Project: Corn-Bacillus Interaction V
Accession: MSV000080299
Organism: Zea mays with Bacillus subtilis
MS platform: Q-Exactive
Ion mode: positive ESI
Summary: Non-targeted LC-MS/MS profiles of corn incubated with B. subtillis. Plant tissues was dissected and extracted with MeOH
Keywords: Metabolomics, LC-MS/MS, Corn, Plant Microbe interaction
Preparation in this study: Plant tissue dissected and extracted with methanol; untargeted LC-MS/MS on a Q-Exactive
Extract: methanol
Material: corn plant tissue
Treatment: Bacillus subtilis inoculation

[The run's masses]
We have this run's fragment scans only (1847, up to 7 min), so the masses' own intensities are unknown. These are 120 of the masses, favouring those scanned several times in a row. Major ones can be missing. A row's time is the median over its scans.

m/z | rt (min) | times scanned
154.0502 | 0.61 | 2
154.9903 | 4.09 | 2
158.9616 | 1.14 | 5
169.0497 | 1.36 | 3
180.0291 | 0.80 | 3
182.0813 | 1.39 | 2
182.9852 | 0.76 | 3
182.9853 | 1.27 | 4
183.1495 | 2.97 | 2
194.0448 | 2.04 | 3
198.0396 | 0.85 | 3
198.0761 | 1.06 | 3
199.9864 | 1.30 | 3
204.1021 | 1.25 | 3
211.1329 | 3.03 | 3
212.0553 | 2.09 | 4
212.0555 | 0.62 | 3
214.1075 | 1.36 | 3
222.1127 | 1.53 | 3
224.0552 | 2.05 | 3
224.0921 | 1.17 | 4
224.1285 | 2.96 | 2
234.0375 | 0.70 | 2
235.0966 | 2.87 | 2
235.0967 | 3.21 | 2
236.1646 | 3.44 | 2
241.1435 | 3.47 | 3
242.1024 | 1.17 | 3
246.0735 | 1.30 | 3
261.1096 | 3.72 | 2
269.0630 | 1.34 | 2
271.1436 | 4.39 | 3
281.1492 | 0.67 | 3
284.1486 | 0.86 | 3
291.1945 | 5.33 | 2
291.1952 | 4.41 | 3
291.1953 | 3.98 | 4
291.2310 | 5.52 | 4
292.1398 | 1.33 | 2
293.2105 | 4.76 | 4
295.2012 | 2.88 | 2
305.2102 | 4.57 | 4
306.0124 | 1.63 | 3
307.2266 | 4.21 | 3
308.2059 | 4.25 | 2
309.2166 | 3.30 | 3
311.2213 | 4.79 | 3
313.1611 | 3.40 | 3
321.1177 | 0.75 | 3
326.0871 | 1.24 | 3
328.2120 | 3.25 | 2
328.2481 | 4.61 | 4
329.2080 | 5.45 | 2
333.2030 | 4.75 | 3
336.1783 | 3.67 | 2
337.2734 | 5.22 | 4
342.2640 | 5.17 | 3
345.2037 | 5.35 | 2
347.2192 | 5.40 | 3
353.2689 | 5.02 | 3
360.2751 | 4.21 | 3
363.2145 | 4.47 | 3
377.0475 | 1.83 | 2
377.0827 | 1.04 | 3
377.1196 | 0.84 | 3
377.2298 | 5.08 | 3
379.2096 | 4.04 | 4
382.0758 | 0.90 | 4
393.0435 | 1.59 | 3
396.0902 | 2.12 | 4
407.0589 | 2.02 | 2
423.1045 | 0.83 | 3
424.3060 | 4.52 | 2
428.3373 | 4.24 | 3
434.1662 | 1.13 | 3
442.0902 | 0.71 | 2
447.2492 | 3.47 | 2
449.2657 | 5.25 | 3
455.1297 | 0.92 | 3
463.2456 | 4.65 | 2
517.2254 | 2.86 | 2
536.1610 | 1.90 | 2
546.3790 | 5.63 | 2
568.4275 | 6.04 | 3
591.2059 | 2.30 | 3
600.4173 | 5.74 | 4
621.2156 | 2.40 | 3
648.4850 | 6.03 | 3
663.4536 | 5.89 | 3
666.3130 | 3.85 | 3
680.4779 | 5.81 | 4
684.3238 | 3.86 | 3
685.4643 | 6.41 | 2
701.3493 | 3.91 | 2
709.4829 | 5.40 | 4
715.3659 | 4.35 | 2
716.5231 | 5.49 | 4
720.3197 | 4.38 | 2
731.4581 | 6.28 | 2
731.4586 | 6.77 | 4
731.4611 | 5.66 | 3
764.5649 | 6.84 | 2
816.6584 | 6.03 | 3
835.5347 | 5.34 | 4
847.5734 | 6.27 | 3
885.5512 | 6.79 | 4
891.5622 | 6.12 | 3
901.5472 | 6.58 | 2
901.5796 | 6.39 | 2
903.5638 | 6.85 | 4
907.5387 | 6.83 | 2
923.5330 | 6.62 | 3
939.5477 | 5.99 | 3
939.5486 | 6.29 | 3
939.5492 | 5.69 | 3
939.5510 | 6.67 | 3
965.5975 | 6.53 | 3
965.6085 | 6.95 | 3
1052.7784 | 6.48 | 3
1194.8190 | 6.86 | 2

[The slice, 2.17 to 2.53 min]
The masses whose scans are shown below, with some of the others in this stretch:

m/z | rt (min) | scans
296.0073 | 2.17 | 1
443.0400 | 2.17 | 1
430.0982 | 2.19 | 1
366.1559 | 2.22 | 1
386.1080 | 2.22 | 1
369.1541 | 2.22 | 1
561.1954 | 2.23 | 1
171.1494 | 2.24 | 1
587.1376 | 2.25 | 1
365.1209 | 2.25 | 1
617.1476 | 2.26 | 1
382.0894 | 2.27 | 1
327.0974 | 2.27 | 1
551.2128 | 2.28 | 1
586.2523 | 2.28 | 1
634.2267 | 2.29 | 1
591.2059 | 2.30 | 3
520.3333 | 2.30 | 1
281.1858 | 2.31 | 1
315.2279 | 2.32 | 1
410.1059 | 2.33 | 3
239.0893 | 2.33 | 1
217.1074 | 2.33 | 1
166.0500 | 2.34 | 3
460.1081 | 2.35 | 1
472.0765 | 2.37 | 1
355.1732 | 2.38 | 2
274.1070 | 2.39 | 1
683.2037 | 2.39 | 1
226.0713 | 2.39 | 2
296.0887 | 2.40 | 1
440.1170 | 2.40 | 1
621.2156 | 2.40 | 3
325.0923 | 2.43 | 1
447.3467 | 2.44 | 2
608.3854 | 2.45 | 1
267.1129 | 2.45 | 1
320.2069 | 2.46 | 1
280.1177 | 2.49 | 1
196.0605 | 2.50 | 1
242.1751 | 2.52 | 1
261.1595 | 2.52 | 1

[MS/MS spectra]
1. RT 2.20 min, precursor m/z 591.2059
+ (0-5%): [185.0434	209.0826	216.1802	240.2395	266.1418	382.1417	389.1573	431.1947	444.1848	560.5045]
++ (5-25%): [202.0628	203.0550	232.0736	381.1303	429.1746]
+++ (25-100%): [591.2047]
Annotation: Ion C27H36NaO13+, likely [M+Na]+ of C27H36O13; structure open. Estimated probability 0.81.
Ranked candidates for C27H36O13 [M+Na]+: COc1cc(C=CCO)ccc1OC(CO)C(OC1OC(CO)C(O)C(O)C1O)c1cc(OC)c(O)c(OC)c1: 0.49; Guaiacylglycerol beta-sinapyl ether 7-O-glucoside, COc1cc(C(OC2OC(CO)C(O)C(O)C2O)C(CO)Oc2c(OC)cc(C=CCO)cc2OC)ccc1O: 0.07; Citrusin B, COc1cc(C(O)C(CO)Oc2c(OC)cc(C=CCO)cc2OC)ccc1OC1OC(CO)C(O)C(O)C1O: 0.05; none of these: 0.39
Annotated peaks: 591.2047: C27H36NaO13+ (precursor); 381.1303: C20H22NaO6+; 232.0736: C13H12O4+•; 203.0550: C8H11O6+; 202.0628: C12H10O3+•; 185.0434: C8H9O5+

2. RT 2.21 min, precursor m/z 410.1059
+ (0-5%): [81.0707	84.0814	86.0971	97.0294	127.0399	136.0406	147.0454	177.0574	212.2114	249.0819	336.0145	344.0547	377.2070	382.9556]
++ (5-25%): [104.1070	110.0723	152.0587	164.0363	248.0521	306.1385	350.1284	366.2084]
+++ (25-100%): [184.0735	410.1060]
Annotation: Neutral losses: C6H10O5 to 248.0521. Fragments with one fitting formula: 127.0399 C6H7O3+, 104.1070 C5H14NO+, 97.0294 C5H5O2+, 86.0971 C5H12N+, 84.0814 C5H10N+, 81.0707 C6H9+. Possible markers: 104.1070 (choline). Formula: undetermined. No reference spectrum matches.

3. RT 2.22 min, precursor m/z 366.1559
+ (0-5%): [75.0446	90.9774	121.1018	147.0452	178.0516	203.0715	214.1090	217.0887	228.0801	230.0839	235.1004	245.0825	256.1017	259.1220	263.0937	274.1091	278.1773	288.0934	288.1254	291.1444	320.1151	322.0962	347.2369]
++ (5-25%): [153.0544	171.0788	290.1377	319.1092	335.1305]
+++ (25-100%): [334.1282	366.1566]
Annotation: Neutral losses: CH4O to 334.1282. Formula: undetermined. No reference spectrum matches.

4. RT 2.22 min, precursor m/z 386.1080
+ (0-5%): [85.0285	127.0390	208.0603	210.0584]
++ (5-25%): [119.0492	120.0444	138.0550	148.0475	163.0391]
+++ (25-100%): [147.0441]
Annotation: Composition C16H20NO10+; not identified further. Estimated probability 0.99.
Ranked candidates: COC(=O)C(O)(CC(=O)O)C(OC(=O)C=Cc1ccc(O)cc1)C(=O)O as [M+NH4]+: 0.18; Nc1ccccc1C(=O)OC1OC(COC(=O)CC(=O)O)C(O)C(O)C1O as [M+H]+ (in silico): 0.13; none of these: 0.69
Annotated peaks: 208.0603: C10H10NO4+; 163.0391: C9H7O3+; 147.0441: C9H7O2+; 119.0492: C8H7O+

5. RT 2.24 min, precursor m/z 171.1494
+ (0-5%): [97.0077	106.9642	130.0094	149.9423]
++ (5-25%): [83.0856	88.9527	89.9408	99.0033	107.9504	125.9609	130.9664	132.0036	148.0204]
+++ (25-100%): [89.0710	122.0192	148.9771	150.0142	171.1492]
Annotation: Ion formula probably C9H19N2O+. This ion alone may not settle the call. Some main peaks are unassigned, so the spectrum may be mixed.

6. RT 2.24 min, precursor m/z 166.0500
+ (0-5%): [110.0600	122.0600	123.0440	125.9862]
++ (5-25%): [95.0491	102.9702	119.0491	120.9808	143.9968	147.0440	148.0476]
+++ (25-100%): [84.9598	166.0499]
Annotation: Composition C8H8NO3+; not identified further. Possibly formed in the source. Some main peaks are unassigned, so the spectrum may be mixed.

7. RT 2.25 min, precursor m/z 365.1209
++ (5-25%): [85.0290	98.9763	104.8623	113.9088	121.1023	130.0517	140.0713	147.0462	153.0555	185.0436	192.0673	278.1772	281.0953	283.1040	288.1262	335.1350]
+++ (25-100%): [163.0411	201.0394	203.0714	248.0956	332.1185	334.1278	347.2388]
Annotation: Fragments with one fitting formula: 153.0555 C8H9O3+, 140.0713 C7H10NO2+, 85.0290 C4H5O2+. Formula: undetermined. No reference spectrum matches.

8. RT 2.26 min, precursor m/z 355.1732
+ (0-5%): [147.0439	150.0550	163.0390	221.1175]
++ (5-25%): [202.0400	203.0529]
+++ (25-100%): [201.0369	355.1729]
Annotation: Ion C16H28NaO7+, likely [M+Na]+ of C16H28O7; structure open. Estimated probability 0.96.
Annotated peaks: 355.1729: C16H28NaO7+ (precursor); 221.1175: C13H17O3+; 203.0529: C6H12NaO6+; 201.0369: C6H10NaO6+; 163.0390: C9H7O3+; 147.0439: C9H7O2+

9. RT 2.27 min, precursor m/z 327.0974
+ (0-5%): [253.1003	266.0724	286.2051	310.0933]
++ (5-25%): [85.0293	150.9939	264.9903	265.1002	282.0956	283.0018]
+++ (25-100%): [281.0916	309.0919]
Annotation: Ion formula probably C17H15N2O5+. Estimated probability 0.51.
Ranked candidates for C17H14N2O5 [M+H]+: O=C(O)C(Cc1ccc(O)cc1)n1c(=O)[nH]c2ccccc2c1=O: 0.14; none of these: 0.86
Annotated peaks: 281.0916: C16H13N2O3+ loss of CH2O2; 85.0293: C4H5O2+

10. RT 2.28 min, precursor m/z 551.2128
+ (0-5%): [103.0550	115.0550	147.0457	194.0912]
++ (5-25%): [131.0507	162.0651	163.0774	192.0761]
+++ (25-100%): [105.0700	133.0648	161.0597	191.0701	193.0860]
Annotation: Composition C27H35O12+; not identified further. Estimated probability 1.00.
Annotated peaks: 193.0860: C11H13O3+; 191.0701: C11H11O3+; 161.0597: C10H9O2+; 133.0648: C9H9O+; 115.0550: C9H7+; 105.0700: C8H9+

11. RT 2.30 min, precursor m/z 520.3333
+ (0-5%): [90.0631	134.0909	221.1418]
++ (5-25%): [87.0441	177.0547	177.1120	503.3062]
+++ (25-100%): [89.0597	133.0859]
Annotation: [M+NH4]+ of undecaethylene glycol (C22H46O12); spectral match. OCCOCCOCCOCCOCCOCCOCCOCCOCCOCCOCCO. Belongs to Organic oxygen compounds > Organooxygen compounds.
Annotated peaks: 503.3062: C22H47O12+ loss of NH3; 177.1120: C8H17O4+ (piece *CCOCCOCCOCCO); 133.0859: C6H13O3+ (piece *CCOCCOCCO); 89.0597: C4H9O2+ (piece *CCOCCO); 87.0441: C4H7O2+

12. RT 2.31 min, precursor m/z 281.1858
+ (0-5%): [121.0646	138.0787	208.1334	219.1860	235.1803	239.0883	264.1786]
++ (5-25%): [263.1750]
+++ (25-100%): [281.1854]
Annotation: Ion C15H25N2O3+, likely [M+H]+ of C15H24N2O3; structure open. Estimated probability 0.85.
Annotated peaks: 281.1854: C15H25N2O3+ (precursor); 263.1750: C15H23N2O2+ loss of H2O; 235.1803: C14H23N2O+ loss of CH2O2; 208.1334: C12H18NO2+ loss of C3H7NO; 121.0646: C8H9O+

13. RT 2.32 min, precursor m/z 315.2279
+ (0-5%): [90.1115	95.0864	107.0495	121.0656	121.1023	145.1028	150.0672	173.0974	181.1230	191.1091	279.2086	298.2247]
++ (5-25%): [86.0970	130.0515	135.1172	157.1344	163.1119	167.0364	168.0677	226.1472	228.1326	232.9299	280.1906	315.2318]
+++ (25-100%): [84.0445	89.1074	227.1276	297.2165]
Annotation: Ion formula probably C16H31N2O4+. Estimated probability 0.63.
Annotated peaks: 297.2165: C16H29N2O3+ loss of H2O; 280.1906: C16H26NO3+ loss of H2O + NH3; 227.1276: C12H19O4+ loss of C4H12N2; 163.1119: C11H15O+; 157.1344: C8H17N2O+; 135.1172: C10H15+; 89.1074: C4H13N2+; 86.0970: C5H12N+; 84.0445: C4H6NO+

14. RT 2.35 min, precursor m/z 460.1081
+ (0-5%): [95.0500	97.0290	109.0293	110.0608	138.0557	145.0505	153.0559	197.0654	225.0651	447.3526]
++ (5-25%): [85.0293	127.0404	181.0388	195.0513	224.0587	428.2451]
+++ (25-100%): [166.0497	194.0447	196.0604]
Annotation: Ion C18H22NO13+, likely [M+H]+ of C18H21NO13; structure open. Estimated probability 0.96.
Ranked candidates for C18H21NO13 [M+H]+: COc1ccc2c(c1)OC(OC1OC(COC(=O)CC(=O)O)C(O)C(O)C1O)C(=O)N2O (in silico): 0.13; none of these: 0.87
Annotated peaks: 196.0604: C9H10NO4+; 194.0447: C9H8NO4+; 166.0497: C8H8NO3+; 110.0608: C6H8NO+; 109.0293: C6H5O2+; 85.0293: C4H5O2+

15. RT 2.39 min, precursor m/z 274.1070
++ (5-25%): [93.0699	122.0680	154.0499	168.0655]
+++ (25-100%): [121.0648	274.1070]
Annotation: Ion C15H16NO4+, likely [M+H]+ of C15H15NO4; structure open. Estimated probability 0.88.
Annotated peaks: 274.1070: C15H16NO4+ (precursor); 168.0655: C8H10NO3+; 154.0499: C7H8NO3+; 121.0648: C8H9O+; 93.0699: C7H9+

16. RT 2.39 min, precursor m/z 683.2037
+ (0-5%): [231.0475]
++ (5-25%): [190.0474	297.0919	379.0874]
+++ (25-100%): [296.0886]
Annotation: Tentative formulas, best first: C38H32N2NaO9+, score 0.23. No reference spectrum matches.

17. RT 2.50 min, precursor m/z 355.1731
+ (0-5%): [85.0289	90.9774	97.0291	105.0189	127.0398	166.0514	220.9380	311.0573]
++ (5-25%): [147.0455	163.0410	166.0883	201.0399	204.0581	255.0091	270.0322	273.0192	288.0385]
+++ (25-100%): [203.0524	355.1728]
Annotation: Ion formula probably C16H28NaO7+. Estimated probability 0.61.
Ranked candidates for C16H28O7 [M+Na]+: CC(C)C1(OC2OC(CO)C(O)C(O)C2O)CC=C(CO)CC1: 0.15; none of these: 0.85
Annotated peaks: 355.1728: C16H28NaO7+ (precursor); 203.0524: C6H12NaO6+; 201.0399: C8H9O6+; 105.0189: C3H5O4+; 85.0289: C4H5O2+

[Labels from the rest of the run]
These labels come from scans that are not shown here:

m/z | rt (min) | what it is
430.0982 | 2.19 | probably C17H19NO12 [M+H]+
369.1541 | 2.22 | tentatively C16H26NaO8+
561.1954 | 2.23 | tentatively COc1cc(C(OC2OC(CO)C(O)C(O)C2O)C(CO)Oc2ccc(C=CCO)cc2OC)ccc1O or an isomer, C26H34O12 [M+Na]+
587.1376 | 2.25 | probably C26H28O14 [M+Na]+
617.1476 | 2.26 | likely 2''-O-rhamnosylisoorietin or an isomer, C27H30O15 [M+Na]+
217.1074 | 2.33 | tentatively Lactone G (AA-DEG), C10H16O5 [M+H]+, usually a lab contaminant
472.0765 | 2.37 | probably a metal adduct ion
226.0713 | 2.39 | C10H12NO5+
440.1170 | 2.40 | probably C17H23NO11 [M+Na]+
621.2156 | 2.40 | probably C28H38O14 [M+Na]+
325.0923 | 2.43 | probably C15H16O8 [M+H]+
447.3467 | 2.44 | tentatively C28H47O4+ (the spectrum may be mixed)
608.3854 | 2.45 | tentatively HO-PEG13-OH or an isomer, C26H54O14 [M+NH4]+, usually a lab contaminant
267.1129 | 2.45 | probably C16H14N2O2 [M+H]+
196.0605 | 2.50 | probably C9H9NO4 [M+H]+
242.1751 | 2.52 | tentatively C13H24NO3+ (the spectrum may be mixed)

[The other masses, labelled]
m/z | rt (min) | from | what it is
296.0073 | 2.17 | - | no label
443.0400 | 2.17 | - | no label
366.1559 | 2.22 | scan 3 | no label
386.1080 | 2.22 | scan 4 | C16H20NO10+
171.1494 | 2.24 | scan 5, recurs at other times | tentatively C9H19N2O+ (the spectrum may be mixed) (perhaps background, or a peak's tail)
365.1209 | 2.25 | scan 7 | no label
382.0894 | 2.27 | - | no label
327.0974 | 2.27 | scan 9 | tentatively C17H15N2O5+
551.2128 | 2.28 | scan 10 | C27H35O12+
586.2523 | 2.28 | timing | probably [M+NH4]+ of the molecule that gives 591.2059 (C27H36O13)
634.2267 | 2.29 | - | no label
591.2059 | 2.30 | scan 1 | probably C27H36O13 [M+Na]+
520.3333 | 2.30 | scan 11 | putatively undecaethylene glycol, C22H46O12 [M+NH4]+, usually a lab contaminant
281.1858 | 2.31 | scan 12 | probably C15H24N2O3 [M+H]+
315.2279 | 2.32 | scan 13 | tentatively C16H31N2O4+
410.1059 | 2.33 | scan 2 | no label
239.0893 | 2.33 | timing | probably [M+Na]+ of the molecule that gives 217.1074 (tentatively Lactone G (AA-DEG)), usually a lab contaminant
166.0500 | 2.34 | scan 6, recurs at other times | probably C8H8NO3+ (the spectrum may be mixed) (perhaps background, or a peak's tail)
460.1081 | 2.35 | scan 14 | probably C18H21NO13 [M+H]+
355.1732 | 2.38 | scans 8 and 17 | probably C16H28O7 [M+Na]+
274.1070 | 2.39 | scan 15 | probably C15H15NO4 [M+H]+
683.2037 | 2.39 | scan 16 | no label
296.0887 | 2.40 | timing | probably [M+Na]+ of the molecule that gives 274.1070 (C15H15NO4)
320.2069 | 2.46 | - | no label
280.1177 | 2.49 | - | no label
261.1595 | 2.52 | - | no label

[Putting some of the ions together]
- At 2.30 min, 2 masses probably come from one molecule, C27H36O13: 591.2059 [M+Na]+ and 586.2523 [M+NH4]+.
- At 2.33 min, 2 masses probably come from one molecule, tentatively Lactone G (AA-DEG) (C10H16O5), usually a lab contaminant: 217.1074 [M+H]+ and 239.0893 [M+Na]+.
- At 2.39 min, 2 masses probably come from one molecule, C15H15NO4: 274.1070 [M+H]+ and 296.0887 [M+Na]+.